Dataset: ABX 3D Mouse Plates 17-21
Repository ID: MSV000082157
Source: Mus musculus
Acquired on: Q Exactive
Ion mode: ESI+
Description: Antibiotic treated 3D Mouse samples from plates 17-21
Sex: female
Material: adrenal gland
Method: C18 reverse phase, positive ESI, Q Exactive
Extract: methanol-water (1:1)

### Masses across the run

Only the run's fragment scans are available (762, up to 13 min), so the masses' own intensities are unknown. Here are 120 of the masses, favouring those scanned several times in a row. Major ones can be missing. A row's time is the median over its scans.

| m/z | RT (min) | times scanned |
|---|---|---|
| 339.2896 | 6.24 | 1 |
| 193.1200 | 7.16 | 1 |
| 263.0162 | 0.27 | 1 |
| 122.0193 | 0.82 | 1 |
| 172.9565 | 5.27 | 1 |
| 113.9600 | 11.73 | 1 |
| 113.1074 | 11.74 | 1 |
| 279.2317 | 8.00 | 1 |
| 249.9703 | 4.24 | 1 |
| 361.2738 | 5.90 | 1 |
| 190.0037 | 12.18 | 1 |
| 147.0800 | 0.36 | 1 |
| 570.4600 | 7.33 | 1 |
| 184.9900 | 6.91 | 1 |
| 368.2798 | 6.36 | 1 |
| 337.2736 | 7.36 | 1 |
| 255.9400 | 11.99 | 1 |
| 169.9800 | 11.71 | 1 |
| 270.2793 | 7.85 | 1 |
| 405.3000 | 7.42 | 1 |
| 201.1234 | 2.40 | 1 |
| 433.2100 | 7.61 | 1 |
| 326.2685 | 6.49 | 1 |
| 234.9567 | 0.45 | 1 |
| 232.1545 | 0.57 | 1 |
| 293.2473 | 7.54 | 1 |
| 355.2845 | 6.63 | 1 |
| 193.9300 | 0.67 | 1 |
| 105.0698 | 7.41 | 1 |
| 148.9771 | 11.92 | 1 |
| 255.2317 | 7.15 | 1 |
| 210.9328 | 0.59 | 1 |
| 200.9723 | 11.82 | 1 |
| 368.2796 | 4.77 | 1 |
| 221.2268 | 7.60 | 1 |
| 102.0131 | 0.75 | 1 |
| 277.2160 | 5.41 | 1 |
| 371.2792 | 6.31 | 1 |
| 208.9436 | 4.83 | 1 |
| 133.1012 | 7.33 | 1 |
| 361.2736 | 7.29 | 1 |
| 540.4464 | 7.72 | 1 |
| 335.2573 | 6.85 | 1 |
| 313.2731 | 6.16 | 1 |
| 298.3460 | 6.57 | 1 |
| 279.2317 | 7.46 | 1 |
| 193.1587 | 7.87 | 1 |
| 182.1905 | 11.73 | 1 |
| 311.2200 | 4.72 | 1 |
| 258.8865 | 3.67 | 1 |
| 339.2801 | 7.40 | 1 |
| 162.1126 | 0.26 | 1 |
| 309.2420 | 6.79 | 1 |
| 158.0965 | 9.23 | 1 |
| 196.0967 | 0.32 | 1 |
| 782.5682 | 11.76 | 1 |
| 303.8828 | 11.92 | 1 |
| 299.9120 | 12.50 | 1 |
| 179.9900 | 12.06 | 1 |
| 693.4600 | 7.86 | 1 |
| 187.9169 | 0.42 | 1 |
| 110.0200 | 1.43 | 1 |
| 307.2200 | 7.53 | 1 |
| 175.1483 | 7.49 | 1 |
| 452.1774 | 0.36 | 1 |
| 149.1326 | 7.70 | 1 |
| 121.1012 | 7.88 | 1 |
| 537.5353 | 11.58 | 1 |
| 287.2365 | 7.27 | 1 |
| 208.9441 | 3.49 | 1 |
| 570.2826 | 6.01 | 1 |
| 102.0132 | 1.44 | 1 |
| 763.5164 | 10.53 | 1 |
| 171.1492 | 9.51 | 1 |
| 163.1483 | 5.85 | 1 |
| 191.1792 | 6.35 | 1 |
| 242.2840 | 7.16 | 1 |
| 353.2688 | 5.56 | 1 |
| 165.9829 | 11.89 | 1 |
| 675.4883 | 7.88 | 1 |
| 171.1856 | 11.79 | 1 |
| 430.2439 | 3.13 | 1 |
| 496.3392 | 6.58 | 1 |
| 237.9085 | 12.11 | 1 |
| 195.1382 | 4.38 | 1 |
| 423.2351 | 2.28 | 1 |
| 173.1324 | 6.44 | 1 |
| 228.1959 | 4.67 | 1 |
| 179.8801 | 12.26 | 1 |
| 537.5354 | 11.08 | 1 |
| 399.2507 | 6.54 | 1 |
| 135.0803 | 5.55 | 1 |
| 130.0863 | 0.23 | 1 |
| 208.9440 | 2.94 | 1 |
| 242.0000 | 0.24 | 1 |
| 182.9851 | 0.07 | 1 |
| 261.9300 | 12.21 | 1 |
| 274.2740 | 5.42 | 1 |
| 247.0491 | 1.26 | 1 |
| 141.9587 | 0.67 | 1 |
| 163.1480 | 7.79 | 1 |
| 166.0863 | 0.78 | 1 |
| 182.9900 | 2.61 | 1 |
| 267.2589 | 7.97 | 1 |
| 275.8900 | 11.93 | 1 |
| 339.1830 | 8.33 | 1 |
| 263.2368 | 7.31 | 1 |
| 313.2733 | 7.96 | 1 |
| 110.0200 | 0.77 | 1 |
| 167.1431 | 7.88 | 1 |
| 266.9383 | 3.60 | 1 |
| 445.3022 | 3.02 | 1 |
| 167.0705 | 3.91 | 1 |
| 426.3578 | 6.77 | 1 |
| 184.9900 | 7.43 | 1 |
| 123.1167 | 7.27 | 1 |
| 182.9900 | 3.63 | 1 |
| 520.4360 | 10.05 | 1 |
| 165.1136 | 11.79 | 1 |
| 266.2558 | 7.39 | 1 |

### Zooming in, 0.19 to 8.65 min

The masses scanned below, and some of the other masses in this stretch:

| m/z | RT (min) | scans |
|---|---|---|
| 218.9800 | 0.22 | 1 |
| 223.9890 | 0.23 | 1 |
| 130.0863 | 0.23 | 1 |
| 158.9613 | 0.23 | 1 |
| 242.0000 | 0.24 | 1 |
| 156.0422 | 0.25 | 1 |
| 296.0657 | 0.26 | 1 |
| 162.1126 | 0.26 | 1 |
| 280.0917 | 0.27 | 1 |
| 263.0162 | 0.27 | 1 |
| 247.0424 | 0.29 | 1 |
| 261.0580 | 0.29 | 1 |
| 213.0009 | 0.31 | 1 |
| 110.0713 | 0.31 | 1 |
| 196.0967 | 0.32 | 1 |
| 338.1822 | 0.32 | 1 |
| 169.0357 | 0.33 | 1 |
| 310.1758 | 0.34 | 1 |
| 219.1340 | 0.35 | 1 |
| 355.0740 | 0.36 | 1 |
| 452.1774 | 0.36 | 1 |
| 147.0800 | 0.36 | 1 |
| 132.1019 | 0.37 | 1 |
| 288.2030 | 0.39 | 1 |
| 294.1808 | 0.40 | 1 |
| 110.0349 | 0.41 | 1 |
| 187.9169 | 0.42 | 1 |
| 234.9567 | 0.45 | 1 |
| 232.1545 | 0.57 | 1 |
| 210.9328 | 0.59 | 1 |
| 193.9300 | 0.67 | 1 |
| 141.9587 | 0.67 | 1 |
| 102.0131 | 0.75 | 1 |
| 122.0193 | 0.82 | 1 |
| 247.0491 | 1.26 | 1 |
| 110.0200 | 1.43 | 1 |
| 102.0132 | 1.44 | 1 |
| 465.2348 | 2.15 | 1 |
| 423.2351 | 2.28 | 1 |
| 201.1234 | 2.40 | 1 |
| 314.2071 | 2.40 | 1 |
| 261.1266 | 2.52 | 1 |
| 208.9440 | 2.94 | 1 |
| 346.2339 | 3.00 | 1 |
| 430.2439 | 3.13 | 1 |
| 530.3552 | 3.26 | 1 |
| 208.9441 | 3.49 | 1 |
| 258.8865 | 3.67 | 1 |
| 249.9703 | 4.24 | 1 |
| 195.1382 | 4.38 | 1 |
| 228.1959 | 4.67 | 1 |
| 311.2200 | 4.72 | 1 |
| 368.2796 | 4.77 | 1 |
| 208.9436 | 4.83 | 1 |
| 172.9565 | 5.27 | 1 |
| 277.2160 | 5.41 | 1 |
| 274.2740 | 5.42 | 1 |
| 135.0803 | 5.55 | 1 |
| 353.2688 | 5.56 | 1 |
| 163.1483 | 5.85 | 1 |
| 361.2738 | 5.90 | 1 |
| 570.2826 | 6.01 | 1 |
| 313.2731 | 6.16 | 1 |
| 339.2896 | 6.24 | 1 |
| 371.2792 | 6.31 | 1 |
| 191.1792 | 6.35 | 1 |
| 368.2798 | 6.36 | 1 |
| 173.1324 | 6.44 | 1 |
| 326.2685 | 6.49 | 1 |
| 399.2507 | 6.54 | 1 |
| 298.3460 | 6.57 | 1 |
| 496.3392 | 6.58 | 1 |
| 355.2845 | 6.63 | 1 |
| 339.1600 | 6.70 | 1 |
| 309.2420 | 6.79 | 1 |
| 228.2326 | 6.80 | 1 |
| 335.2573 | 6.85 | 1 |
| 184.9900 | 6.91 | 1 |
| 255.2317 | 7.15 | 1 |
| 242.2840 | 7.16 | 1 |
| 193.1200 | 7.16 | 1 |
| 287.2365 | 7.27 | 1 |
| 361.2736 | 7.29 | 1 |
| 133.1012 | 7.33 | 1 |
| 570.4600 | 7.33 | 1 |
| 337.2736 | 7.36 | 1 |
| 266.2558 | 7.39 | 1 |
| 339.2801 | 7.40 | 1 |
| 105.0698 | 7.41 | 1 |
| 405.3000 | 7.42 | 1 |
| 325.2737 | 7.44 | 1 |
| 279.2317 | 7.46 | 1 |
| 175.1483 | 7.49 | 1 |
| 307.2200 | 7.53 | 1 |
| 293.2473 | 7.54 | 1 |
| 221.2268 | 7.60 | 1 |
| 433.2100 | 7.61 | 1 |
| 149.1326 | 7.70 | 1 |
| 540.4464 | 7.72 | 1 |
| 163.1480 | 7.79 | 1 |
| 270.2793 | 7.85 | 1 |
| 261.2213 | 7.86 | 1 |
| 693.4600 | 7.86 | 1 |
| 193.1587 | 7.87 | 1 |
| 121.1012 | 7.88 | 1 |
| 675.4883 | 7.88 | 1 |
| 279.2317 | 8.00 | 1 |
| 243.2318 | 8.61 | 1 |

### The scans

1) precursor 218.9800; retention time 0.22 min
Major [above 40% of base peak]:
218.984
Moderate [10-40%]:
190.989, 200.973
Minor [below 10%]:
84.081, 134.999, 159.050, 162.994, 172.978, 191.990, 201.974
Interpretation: Not annotated.

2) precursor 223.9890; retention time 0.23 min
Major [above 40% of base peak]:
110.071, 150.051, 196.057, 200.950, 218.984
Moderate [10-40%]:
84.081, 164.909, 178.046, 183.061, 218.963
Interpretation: Reads as inorganic or metal-containing ion. This scan alone may not settle the call. Confidence 0.78.

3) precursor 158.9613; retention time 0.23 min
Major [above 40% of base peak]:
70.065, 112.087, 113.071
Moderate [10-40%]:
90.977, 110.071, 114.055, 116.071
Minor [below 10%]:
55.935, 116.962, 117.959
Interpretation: Reads as salt cluster ion. This scan alone may not settle the call. Confidence 0.95.

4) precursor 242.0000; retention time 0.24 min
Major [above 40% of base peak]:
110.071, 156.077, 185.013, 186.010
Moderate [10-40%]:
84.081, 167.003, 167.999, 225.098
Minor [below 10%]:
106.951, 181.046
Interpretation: Reads as inorganic or metal-containing ion. This scan alone may not settle the call. Confidence 0.77.

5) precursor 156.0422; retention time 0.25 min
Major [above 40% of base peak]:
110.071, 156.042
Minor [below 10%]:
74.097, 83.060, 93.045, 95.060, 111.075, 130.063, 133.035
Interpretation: Reads as inorganic or metal-containing ion. This scan alone may not settle the call. Confidence 0.78.

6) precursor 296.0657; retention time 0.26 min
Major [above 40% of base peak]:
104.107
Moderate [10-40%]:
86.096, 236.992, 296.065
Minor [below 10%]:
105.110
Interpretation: Likely Glycero-3-phosphocholine, C[N+](C)(C)CCOP(=O)([O-])OCC(O)CO (C8H20NO6P, [M+K]+). Confidence 0.87. Class: Glycerophospholipids.
Peak formulas, by exact mass:
  m/z 86.096 C5H12N+
  m/z 104.107 C5H14NO+ choline
  m/z 236.992 C5H11KO6P+ from *CCOP(=O)([O-])OCC(O)CO
  m/z 296.065 precursor
Ranked candidates for C8H20NO6P [M+K]+:
  Glycero-3-phosphocholine, C[N+](C)(C)CCOP(=O)([O-])OCC(O)CO (87%)
  none of these (13%)

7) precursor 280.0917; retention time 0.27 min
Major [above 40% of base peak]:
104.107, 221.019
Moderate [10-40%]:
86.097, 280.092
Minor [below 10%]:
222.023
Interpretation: Appears at about the same time as scan 6, and the two masses fit one molecule, C8H20NO6P, as [M+K]+ there and [M+Na]+ here. Best structure, with high confidence: Glycero-3-phosphocholine, C[N+](C)(C)CCOP(=O)([O-])OCC(O)CO (C8H20NO6P, [M+Na]+). Confidence 0.98. Class: Glycerophospholipids.
Peak formulas, by exact mass:
  m/z 86.097 C5H12N+ (C3H8NaO6P lost)
  m/z 104.107 C5H14NO+ choline
  m/z 221.019 C5H11NaO6P+ from *CCOP(=O)([O-])OCC(O)CO
  m/z 280.092 precursor
Ranked candidates for C8H20NO6P [M+Na]+:
  Glycero-3-phosphocholine, C[N+](C)(C)CCOP(=O)([O-])OCC(O)CO (98%)
  none of these (2%)

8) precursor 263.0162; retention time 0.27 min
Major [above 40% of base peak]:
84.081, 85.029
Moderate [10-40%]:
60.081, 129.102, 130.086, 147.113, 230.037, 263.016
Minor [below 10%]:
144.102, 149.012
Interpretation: Small ions: 85.029 C4H5O2+, 60.081 C3H10N+. Possible markers: 85.029 (the acylcarnitine marker).

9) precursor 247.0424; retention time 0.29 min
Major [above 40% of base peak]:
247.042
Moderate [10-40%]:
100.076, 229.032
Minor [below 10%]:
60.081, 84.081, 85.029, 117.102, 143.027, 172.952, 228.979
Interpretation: Mass differences fit H2O to 229.032. Small ions: 85.029 C4H5O2+. Possible markers: 85.029 (the acylcarnitine marker). Candidate ion formulas, none certain: C5H15N2O5S2+ 0.13.

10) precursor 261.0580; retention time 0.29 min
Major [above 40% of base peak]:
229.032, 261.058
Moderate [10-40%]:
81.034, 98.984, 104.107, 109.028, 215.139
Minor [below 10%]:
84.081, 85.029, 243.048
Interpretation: Mass differences fit H2O to 243.048, CH4O to 229.032. Small ions: 109.028 C6H5O2+, 85.029 C4H5O2+, 81.034 C5H5O+.

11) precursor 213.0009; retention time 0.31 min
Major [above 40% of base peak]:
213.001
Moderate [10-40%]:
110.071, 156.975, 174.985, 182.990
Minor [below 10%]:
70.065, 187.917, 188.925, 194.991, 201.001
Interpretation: Reads as metal adduct ion. Confidence 0.59.

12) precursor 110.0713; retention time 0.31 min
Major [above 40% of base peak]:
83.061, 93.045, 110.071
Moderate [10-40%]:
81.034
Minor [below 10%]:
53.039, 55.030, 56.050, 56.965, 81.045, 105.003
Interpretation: Ion C5H8N3+, likely [M+H]+ of C5H7N3; structure open. Confidence 0.87.
Peak formulas, by exact mass:
  m/z 53.039 C4H5+ (CH3N3 lost)
  m/z 55.030 C2H3N2+ (C3H5N lost)
  m/z 56.050 C3H6N+ (C2H2N2 lost)
  m/z 81.045 C4H5N2+ (CH3N lost)
  m/z 83.061 C4H7N2+ (HCN lost)
  m/z 93.045 C5H5N2+ (NH3 lost)
  m/z 110.071 precursor
Ranked candidates for C5H7N3 [M+H]+:
  2-(1H-imidazol-5-yl)ethenamine, NC=Cc1cnc[nH]1 (6%)
  3,4-diaminopyridine, N=c1cc[nH]cc1N (4%)
  none of these (90%)

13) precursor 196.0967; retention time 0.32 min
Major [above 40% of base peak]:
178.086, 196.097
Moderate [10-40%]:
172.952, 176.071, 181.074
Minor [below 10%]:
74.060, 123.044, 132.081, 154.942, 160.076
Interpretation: Tentatively N-methyl-4,6,7-trihydroxy-1,2,3,4-tetrahydroisoquinoline, CN1Cc2cc(O)c(O)cc2C(O)C1 (C10H13NO3, [M+H]+). Confidence 0.55.
Peak formulas, by exact mass:
  m/z 74.060 C3H8NO+ (C7H6O2 lost)
  m/z 123.044 C7H7O2+ (C3H7NO lost)
  m/z 132.081 C9H10N+ (CH2O2 + H2O lost)
  m/z 160.076 C10H10NO+ (2 H2O lost)
  m/z 178.086 C10H12NO2+ (H2O lost)
  m/z 181.074 C9H11NO3+•
  m/z 196.097 precursor
Ranked candidates for C10H13NO3 [M+H]+:
  N-methyl-4,6,7-trihydroxy-1,2,3,4-tetrahydroisoquinoline, CN1Cc2cc(O)c(O)cc2C(O)C1 (55%)
  2-methyl-3,4-dihydro-1H-isoquinoline-4,7,8-triol, CN1Cc2c(ccc(O)c2O)C(O)C1 (9%)
  CN1Cc2cc(O)c(O)cc2CC1O (in silico) (3%)
  none of these (33%)

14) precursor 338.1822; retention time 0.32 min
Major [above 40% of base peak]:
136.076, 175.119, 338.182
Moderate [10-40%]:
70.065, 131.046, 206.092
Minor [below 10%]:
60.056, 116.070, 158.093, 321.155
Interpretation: [M+H]+ of C15H23N5O4; a weak lead is Kyotorphin, N=C(N)NCCCC(NC(=O)C(N)Cc1ccc(O)cc1)C(=O)O or something close to it. Confidence 0.60. Class: Carboxylic acids and derivatives.
Peak formulas, by exact mass:
  m/z 70.065 C4H8N+
  m/z 116.070 C5H10NO2+
  m/z 131.046 C4H7N2O3+
  m/z 136.076 C8H10NO+
  m/z 158.093 C6H12N3O2+ (C9H12N2O2 lost)
  m/z 175.119 C6H15N4O2+ (C9H9NO2 lost)
  m/z 206.092 C10H12N3O2+ (C5H12N2O2 lost)
  m/z 321.155 C15H21N4O4+ (NH3 lost)
  m/z 338.182 precursor

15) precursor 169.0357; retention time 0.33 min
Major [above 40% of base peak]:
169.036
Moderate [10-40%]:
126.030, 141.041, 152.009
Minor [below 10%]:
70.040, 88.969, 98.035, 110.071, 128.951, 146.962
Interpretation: Likely Uric acid, O=c1[nH]c(=O)c2[nH]c(O)nc2[nH]1 (C5H4N4O3, [M+H]+). Confidence 0.87. Class: Imidazopyrimidines.
Peak formulas, by exact mass:
  m/z 98.035 C3H4N3O+ (C2HNO2 lost)
  m/z 126.030 C4H4N3O2+ (HNCO lost)
  m/z 141.041 C4H5N4O2+ (CO lost)
  m/z 169.036 precursor
Ranked candidates for C5H4N4O3 [M+H]+:
  Uric acid, O=c1[nH]c(=O)c2[nH]c(O)nc2[nH]1 (87%)
  2,4-dihydro-1H-pyrazolo[4,3-d]pyrimidine-3,5,7-trione, O=c1[nH]c(=O)c2[nH][nH]c(=O)c2[nH]1 (3%)
  none of these (10%)

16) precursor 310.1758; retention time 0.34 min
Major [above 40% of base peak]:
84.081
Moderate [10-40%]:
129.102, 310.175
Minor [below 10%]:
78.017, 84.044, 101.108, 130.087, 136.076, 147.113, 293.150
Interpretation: [M+H]+ of C15H23N3O4; a weak lead is H-Lys-Tyr-OH, NCCCCC(N)C(=O)NC(Cc1ccc(O)cc1)C(=O)O or something close to it. Confidence 0.58. Class: Carboxylic acids and derivatives.
Peak formulas, by exact mass:
  m/z 84.081 C5H10N+
  m/z 101.108 C5H13N2+
  m/z 129.102 C6H13N2O+ (C9H11NO3 lost)
  m/z 130.087 C6H12NO2+ (C9H12N2O2 lost)
  m/z 136.076 C8H10NO+ (C7H14N2O3 lost)
  m/z 147.113 C6H15N2O2+ (C9H9NO2 lost)
  m/z 293.150 C15H21N2O4+ (NH3 lost)
  m/z 310.175 precursor

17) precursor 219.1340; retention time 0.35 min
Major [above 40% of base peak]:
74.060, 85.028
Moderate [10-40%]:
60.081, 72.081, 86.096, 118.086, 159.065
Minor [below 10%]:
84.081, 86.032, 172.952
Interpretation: Ion C9H19N2O4+, likely [M+H]+ of C9H18N2O4; structure open. Confidence 0.79. Class: Carboxylic acids and derivatives.
Peak formulas, by exact mass:
  m/z 60.081 C3H10N+ (C6H9NO4 lost)
  m/z 72.081 C4H10N+ (C5H9NO4 lost)
  m/z 74.060 C3H8NO+ (C6H11NO3 lost)
  m/z 84.081 C5H10N+ (C4H9NO4 lost)
  m/z 85.028 C4H5O2+ (C5H14N2O2 lost)
  m/z 86.096 C5H12N+ (C4H7NO4 lost)
  m/z 118.086 C5H12NO2+ (C4H7NO2 lost)
  m/z 159.065 C7H11O4+ (C2H8N2 lost)

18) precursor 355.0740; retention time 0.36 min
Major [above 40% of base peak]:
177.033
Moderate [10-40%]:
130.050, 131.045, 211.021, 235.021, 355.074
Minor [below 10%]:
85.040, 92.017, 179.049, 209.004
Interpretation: Likely Cys-Gly disulfide, NC(CSSCC(N)C(=O)NCC(=O)O)C(=O)NCC(=O)O or a close isomer (C10H18N4O6S2, [M+H]+). Confidence 0.73. Class: Carboxylic acids and derivatives.
Peak formulas, by exact mass:
  m/z 85.040 C3H5N2O+
  m/z 92.017 C2H6NOS+
  m/z 130.050 C5H8NO3+
  m/z 131.045 C4H7N2O3+
  m/z 177.033 C5H9N2O3S+ (C5H10N2O3S lost)
  m/z 179.049 C5H11N2O3S+ (C5H8N2O3S lost)
  m/z 209.004 C5H9N2O3S2+ (C5H10N2O3 lost)
  m/z 211.021 C5H11N2O3S2+ (C5H8N2O3 lost)
  m/z 235.021 C7H11N2O3S2+ (C3H8N2O3 lost)
  m/z 355.074 precursor

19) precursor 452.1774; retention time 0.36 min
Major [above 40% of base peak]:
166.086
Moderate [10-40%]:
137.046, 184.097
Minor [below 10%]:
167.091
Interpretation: Unknown.

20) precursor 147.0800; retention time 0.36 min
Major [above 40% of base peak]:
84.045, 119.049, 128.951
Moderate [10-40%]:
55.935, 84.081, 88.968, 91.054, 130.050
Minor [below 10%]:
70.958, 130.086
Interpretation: Mass differences fit C2H4 to 119.049. Small ions: 91.054 C7H7+, 84.081 C5H10N+. Possible markers: 91.054 (benzyl or tropylium), 84.081 (lysine or pipecolate immonium).

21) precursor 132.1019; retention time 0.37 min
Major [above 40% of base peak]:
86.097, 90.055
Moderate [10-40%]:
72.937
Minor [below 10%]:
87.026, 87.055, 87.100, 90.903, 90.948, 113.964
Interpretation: [M+H]+ of C6H13NO2; a weak lead is Leucine, CC(C)CC(N)C(=O)O or something close to it. Confidence 0.54.
Peak formulas, by exact mass:
  m/z 86.097 C5H12N+ (CH2O2 lost)
  m/z 90.055 C3H8NO2+ (C3H6 lost)

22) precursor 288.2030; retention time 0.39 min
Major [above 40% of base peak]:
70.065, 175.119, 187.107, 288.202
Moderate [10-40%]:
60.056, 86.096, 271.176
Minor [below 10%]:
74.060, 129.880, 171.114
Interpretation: [M+H]+ of C12H25N5O3; a weak lead is CCC(C)C(NC(=O)C(N)CCCN=C(N)N)C(=O)O or something close to it. Confidence 0.53.
Peak formulas, by exact mass:
  m/z 70.065 C4H8N+
  m/z 74.060 C3H8NO+
  m/z 86.096 C5H12N+
  m/z 175.119 C6H15N4O2+ (C6H11NO lost)
  m/z 187.107 C8H15N2O3+ (C4H11N3 lost)
  m/z 271.176 C12H23N4O3+ (NH3 lost)
  m/z 288.202 precursor

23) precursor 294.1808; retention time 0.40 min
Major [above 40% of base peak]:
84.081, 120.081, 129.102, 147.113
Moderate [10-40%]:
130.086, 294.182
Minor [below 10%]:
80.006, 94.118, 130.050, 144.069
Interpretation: Likely phenylalanyllysine, NCCCCC(NC(=O)C(N)Cc1ccccc1)C(=O)O or a close isomer (C15H23N3O3, [M+H]+). Confidence 0.72.
Peak formulas, by exact mass:
  m/z 84.081 C5H10N+
  m/z 120.081 C8H10N+ (C7H14N2O3 lost)
  m/z 129.102 C6H13N2O+ (C9H11NO2 lost)
  m/z 130.050 C5H8NO3+ (C10H16N2 lost)
  m/z 130.086 C6H12NO2+ (C9H12N2O lost)
  m/z 147.113 C6H15N2O2+ (C9H9NO lost)
  m/z 294.182 precursor

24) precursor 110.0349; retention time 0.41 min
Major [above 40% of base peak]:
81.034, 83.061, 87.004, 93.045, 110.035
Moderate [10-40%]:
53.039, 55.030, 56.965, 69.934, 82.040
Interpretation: Tentative composition C4H4N3O+. This spectrum alone may not be enough to confirm it.

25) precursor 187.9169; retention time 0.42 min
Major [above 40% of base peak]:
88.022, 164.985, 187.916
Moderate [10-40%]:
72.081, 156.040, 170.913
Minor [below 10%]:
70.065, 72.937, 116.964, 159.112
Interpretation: Reads as inorganic or metal-containing ion. This scan alone may not settle the call. Confidence 0.78.

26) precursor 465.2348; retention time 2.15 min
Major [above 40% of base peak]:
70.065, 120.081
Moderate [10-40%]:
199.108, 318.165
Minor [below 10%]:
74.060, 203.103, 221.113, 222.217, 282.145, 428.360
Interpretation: Ion C22H33N4O7+, likely [M+H]+ of C22H32N4O7; structure open. Confidence 0.92. Class: Polypeptides.
Peak formulas, by exact mass:
  m/z 70.065 C4H8N+
  m/z 74.060 C3H8NO+
  m/z 120.081 C8H10N+
  m/z 199.108 C9H15N2O3+
  m/z 203.103 C8H15N2O4+
  m/z 221.113 C8H17N2O5+
  m/z 282.145 C13H20N3O4+ (C9H13NO3 lost)
  m/z 318.165 C13H24N3O6+ (C9H9NO lost)
Ranked candidates for C22H32N4O7 [M+H]+:
  CC(O)C(NC(=O)C(NC(=O)C1CCCN1C(=O)C(N)Cc1ccccc1)C(C)O)C(=O)O (in silico) (21%)
  none of these (79%)

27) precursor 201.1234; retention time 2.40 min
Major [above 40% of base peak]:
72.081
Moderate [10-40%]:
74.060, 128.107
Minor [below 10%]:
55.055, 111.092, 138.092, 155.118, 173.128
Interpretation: The ion is C9H17N2O3+. Confidence 1.00. Class: Carboxylic acids and derivatives.
Peak formulas, by exact mass:
  m/z 55.055 C4H7+ (C5H10N2O3 lost)
  m/z 72.081 C4H10N+ (C5H7NO3 lost)
  m/z 74.060 C3H8NO+ (C6H9NO2 lost)
  m/z 128.107 C7H14NO+ (C2H3NO2 lost)
  m/z 138.092 C8H12NO+ (CH5NO2 lost)
  m/z 173.128 C8H17N2O2+ (CO lost)
Ranked candidates for C9H16N2O3 [M+H]+:
  3-[(1R)-1-hydroxyethyl]-6-propan-2-ylpiperazine-2,5-dione, CC(C)C1NC(=O)C(C(C)O)NC1=O (18%)
  none of these (82%)

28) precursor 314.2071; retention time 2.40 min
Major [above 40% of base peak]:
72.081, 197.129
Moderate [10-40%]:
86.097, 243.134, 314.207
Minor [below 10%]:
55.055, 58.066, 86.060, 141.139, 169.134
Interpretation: The ion is C15H28N3O4+. Confidence 0.99.
Peak formulas, by exact mass:
  m/z 55.055 C4H7+
  m/z 58.066 C3H8N+
  m/z 72.081 C4H10N+
  m/z 86.060 C4H8NO+
  m/z 86.097 C5H12N+
  m/z 141.139 C8H17N2+ (C7H11NO4 lost)
  m/z 169.134 C9H17N2O+ (C6H11NO3 lost)
  m/z 197.129 C10H17N2O2+ (C5H11NO2 lost)
  m/z 243.134 C11H19N2O4+ (C4H9N lost)
  m/z 314.207 precursor

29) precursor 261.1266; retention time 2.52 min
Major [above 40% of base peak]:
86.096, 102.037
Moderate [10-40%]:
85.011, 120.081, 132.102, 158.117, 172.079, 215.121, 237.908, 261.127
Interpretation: Ion C11H21N2O3S+, likely [M+H]+ of C11H20N2O3S; structure open. Confidence 0.96. Class: Carboxylic acids and derivatives.
Peak formulas, by exact mass:
  m/z 85.011 C4H5S+ (C7H16N2O3 lost)
  m/z 86.096 C5H12N+ (C6H9NO3S lost)
  m/z 102.037 C4H8NS+ (C7H13NO3 lost)
  m/z 120.081 C8H10N+
  m/z 132.102 C6H14NO2+ (C5H7NOS lost)
  m/z 158.117 C8H16NO2+ (C3H5NOS lost)
  m/z 172.079 C8H14NOS+ (C3H7NO2 lost)
  m/z 215.121 C10H19N2OS+ (CH2O2 lost)
  m/z 261.127 precursor

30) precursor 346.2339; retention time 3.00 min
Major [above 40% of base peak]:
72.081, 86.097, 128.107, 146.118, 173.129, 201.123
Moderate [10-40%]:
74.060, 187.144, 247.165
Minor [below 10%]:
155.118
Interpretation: Ion C16H32N3O5+, likely [M+H]+ of C16H31N3O5; structure open. Confidence 0.99. Class: Polypeptides.
Peak formulas, by exact mass:
  m/z 72.081 C4H10N+
  m/z 74.060 C3H8NO+
  m/z 86.097 C5H12N+
  m/z 128.107 C7H14NO+
  m/z 146.118 C7H16NO2+
  m/z 155.118 C8H15N2O+ (C8H17NO4 lost)
  m/z 173.129 C8H17N2O2+ (C8H15NO3 lost)
  m/z 187.144 C9H19N2O2+ (C7H13NO3 lost)
  m/z 201.123 C9H17N2O3+ (C7H15NO2 lost)
  m/z 247.165 C11H23N2O4+ (C5H9NO lost)

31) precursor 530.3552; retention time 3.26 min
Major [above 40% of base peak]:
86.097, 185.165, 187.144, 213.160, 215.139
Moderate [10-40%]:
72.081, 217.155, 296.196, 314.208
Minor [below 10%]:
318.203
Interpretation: Ion C25H48N5O7+, likely [M+H]+ of C25H47N5O7; structure open. Confidence 0.94.
Peak formulas, by exact mass:
  m/z 72.081 C4H10N+
  m/z 86.097 C5H12N+
  m/z 185.165 C10H21N2O+
  m/z 187.144 C9H19N2O2+
  m/z 213.160 C11H21N2O2+
  m/z 215.139 C10H19N2O3+
  m/z 217.155 C10H21N2O3+
  m/z 296.196 C15H26N3O3+
  m/z 314.208 C15H28N3O4+
  m/z 318.203 C14H28N3O5+

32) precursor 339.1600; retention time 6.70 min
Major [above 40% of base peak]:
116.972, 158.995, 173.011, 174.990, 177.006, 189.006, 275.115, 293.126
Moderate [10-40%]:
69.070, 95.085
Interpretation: Small ions: 95.085 C7H11+, 69.070 C5H9+.

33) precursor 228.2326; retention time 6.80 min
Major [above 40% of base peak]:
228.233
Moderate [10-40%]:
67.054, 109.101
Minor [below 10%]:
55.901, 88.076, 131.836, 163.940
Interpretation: Ion C14H30NO+, likely [M+H]+ of C14H29NO; structure open. Confidence 0.95.
Peak formulas, by exact mass:
  m/z 67.054 C5H7+
  m/z 88.076 C4H10NO+ (C10H20 lost)
  m/z 109.101 C8H13+
  m/z 228.233 precursor
Ranked candidates for C14H29NO [M+H]+:
  Tetradecanamide, CCCCCCCCCCCCCC(N)=O (48%)
  none of these (52%)

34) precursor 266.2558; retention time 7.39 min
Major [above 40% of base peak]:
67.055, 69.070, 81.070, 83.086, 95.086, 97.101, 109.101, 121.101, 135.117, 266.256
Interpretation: Unassigned.

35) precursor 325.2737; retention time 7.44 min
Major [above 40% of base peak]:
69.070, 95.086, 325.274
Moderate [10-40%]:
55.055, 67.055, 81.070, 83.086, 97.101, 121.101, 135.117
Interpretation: Ion C20H37O3+, likely [M+H-H2O]+ of C20H38O4; structure open. Confidence 0.91. Class: Glycerolipids.
Peak formulas, by exact mass:
  m/z 55.055 C4H7+
  m/z 67.055 C5H7+
  m/z 69.070 C5H9+
  m/z 81.070 C6H9+
  m/z 83.086 C6H11+
  m/z 95.086 C7H11+
  m/z 97.101 C7H13+
  m/z 121.101 C9H13+
  m/z 135.117 C10H15+ (C10H22O3 lost)
  m/z 325.274 precursor

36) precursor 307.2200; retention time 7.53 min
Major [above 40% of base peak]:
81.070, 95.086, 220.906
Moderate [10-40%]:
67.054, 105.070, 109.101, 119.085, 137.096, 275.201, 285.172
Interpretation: Small ions: 119.085 C9H11+, 109.101 C8H13+, 105.070 C8H9+, 95.086 C7H11+, 81.070 C6H9+, 67.054 C5H7+.

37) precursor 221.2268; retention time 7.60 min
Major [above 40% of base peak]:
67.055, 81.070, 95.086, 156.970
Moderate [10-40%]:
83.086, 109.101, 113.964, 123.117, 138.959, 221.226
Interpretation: The ion is C16H29+. Confidence 0.95.
Peak formulas, by exact mass:
  m/z 67.055 C5H7+ (C11H22 lost)
  m/z 81.070 C6H9+ (C10H20 lost)
  m/z 83.086 C6H11+ (C10H18 lost)
  m/z 95.086 C7H11+ (C9H18 lost)
  m/z 109.101 C8H13+ (C8H16 lost)
  m/z 123.117 C9H15+ (C7H14 lost)
  m/z 221.226 precursor

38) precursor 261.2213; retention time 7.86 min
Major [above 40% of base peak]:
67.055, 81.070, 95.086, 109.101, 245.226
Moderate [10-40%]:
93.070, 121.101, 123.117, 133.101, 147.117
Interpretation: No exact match. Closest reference: FA 18:2 ([M+H-H2O]+ 263.2369), shifted by -2.0157 (-H2). 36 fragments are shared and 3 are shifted. That gives C18H29O+.
Peak formulas, by exact mass:
  m/z 81.070 C6H9+ (C12H20O lost)
  m/z 93.070 C7H9+ (C11H20O lost)
  m/z 95.086 C7H11+ (C11H18O lost)
  m/z 109.101 C8H13+ (C10H16O lost)
  m/z 121.101 C9H13+ (C9H16O lost)
  m/z 123.117 C9H15+ (C9H14O lost)
  m/z 133.101 C10H13+ (C8H16O lost)
  m/z 147.117 C11H15+ (C7H14O lost)

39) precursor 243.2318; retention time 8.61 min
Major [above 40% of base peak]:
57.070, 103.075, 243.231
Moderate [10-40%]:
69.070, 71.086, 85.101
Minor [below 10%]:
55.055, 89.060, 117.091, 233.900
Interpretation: Ion C15H31O2+, likely [M+H]+ of C15H30O2; structure open. Confidence 0.99.
Peak formulas, by exact mass:
  m/z 55.055 C4H7+ (C11H24O2 lost)
  m/z 57.070 C4H9+ (C11H22O2 lost)
  m/z 69.070 C5H9+ (C10H22O2 lost)
  m/z 71.086 C5H11+ (C10H20O2 lost)
  m/z 85.101 C6H13+ (C9H18O2 lost)
  m/z 103.075 C5H11O2+ (C10H20 lost)
  m/z 117.091 C6H13O2+ (C9H18 lost)
  m/z 243.231 precursor
Ranked candidates for C15H30O2 [M+H]+:
  Methyl tetradecanoate, CCCCCCCCCCCCCC(=O)OC (10%)
  none of these (90%)

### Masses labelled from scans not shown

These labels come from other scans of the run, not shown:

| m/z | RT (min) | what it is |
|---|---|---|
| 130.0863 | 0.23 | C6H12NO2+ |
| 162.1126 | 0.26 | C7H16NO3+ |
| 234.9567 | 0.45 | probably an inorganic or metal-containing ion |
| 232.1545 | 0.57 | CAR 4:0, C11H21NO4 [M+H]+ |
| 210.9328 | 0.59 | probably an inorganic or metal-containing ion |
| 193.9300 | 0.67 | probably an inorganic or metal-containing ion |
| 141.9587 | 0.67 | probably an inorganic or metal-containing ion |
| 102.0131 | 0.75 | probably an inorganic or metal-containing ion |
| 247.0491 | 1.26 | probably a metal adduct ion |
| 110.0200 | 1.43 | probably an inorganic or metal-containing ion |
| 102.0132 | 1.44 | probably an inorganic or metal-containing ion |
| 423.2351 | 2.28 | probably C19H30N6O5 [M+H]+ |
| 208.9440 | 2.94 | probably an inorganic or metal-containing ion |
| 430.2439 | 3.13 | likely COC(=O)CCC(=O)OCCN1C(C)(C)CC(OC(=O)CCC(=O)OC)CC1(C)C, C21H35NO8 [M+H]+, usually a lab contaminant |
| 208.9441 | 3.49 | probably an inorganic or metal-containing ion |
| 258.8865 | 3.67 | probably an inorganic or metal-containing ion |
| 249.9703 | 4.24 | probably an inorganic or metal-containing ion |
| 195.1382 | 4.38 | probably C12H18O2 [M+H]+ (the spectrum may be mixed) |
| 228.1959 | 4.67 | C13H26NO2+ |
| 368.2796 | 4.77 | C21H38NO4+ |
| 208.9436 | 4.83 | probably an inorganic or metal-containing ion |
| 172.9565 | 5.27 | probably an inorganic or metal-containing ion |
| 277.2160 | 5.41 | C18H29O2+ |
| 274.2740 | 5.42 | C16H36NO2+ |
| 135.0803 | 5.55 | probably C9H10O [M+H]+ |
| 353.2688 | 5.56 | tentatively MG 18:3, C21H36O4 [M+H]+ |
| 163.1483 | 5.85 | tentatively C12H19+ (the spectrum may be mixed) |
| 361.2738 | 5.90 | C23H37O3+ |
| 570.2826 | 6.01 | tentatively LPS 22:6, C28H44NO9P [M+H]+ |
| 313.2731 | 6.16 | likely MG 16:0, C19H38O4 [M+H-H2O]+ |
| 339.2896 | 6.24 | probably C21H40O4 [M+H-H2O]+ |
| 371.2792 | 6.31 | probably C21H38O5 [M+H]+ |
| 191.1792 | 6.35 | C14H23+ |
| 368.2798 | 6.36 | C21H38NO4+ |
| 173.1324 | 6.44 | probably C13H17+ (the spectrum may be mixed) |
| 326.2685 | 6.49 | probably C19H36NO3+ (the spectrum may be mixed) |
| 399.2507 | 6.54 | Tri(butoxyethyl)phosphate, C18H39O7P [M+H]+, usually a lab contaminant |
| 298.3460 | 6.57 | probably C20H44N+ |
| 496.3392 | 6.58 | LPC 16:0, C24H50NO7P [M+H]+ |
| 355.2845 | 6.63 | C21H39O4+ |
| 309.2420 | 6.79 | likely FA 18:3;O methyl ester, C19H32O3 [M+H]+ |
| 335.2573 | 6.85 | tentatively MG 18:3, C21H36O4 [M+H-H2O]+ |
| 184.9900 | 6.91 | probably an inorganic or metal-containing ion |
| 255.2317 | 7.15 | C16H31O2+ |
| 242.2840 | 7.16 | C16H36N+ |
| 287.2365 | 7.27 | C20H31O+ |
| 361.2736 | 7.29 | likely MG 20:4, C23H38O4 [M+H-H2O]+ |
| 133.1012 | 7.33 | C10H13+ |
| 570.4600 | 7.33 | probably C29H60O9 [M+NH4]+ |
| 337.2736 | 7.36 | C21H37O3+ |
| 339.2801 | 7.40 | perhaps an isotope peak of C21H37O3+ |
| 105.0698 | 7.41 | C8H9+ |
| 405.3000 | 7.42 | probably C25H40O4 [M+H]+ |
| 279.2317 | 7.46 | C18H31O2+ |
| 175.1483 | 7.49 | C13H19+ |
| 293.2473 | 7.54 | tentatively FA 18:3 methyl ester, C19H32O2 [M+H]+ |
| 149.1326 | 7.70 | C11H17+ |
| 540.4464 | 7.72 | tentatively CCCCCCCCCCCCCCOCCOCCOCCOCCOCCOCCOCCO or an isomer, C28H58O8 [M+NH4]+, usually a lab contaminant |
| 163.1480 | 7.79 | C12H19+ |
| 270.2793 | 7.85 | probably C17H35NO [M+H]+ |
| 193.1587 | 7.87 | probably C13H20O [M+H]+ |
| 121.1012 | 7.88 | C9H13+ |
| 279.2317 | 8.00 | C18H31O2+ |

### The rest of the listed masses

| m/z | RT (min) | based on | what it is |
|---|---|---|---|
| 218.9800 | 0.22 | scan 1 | unknown |
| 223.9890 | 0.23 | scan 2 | probably an inorganic or metal-containing ion |
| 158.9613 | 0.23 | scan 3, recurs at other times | probably a salt cluster ion (perhaps background, or a peak's tail) |
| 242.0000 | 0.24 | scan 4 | probably an inorganic or metal-containing ion |
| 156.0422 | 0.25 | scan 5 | probably an inorganic or metal-containing ion |
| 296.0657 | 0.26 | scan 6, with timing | probably [M+K]+ of the molecule that gives 280.0917 (Glycero-3-phosphocholine) |
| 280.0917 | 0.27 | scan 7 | Glycero-3-phosphocholine, C8H20NO6P [M+Na]+ |
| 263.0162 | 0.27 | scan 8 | unknown |
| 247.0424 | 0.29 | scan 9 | unknown |
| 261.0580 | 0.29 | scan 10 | unknown |
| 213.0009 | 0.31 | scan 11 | probably a metal adduct ion |
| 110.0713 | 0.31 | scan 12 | probably C5H7N3 [M+H]+ |
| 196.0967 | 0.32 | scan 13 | tentatively N-methyl-4,6,7-trihydroxy-1,2,3,4-tetrahydroisoquinoline, C10H13NO3 [M+H]+ |
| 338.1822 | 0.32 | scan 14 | tentatively Kyotorphin or an isomer, C15H23N5O4 [M+H]+ |
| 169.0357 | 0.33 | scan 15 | likely Uric acid, C5H4N4O3 [M+H]+ |
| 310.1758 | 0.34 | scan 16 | tentatively H-Lys-Tyr-OH or an isomer, C15H23N3O4 [M+H]+ |
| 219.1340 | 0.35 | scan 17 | probably C9H18N2O4 [M+H]+ |
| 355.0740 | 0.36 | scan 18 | likely Cys-Gly disulfide or an isomer, C10H18N4O6S2 [M+H]+ |
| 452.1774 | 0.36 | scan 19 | unknown |
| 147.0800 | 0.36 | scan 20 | unknown |
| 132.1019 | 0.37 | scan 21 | tentatively Leucine or an isomer, C6H13NO2 [M+H]+ |
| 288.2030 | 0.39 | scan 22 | tentatively CCC(C)C(NC(=O)C(N)CCCN=C(N)N)C(=O)O or an isomer, C12H25N5O3 [M+H]+ |
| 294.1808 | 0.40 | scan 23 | likely phenylalanyllysine or an isomer, C15H23N3O3 [M+H]+ |
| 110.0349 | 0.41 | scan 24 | tentatively C4H4N3O+ |
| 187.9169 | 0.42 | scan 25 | probably an inorganic or metal-containing ion |
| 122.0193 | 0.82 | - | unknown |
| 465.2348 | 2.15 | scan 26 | probably C22H32N4O7 [M+H]+ |
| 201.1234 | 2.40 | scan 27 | C9H17N2O3+ |
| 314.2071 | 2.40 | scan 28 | C15H28N3O4+ |
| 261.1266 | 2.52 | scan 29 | probably C11H20N2O3S [M+H]+ |
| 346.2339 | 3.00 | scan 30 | probably C16H31N3O5 [M+H]+ |
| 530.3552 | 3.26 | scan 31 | probably C25H47N5O7 [M+H]+ |
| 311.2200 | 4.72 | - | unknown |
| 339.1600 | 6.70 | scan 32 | unknown |
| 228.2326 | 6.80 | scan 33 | probably C14H29NO [M+H]+ |
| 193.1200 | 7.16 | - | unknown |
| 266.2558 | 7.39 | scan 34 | unknown |
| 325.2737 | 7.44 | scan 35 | probably C20H38O4 [M+H-H2O]+ |
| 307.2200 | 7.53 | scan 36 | unknown |
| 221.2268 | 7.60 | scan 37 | C16H29+ |
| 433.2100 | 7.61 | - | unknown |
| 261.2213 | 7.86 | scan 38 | C18H29O+ |
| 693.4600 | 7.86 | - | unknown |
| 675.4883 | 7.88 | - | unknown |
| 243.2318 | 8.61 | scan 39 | probably C15H30O2 [M+H]+ |

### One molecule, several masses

- At 0.27 min, 2 masses probably come from one molecule, Glycero-3-phosphocholine (C8H20NO6P): 280.0917 [M+Na]+ and 296.0657 [M+K]+.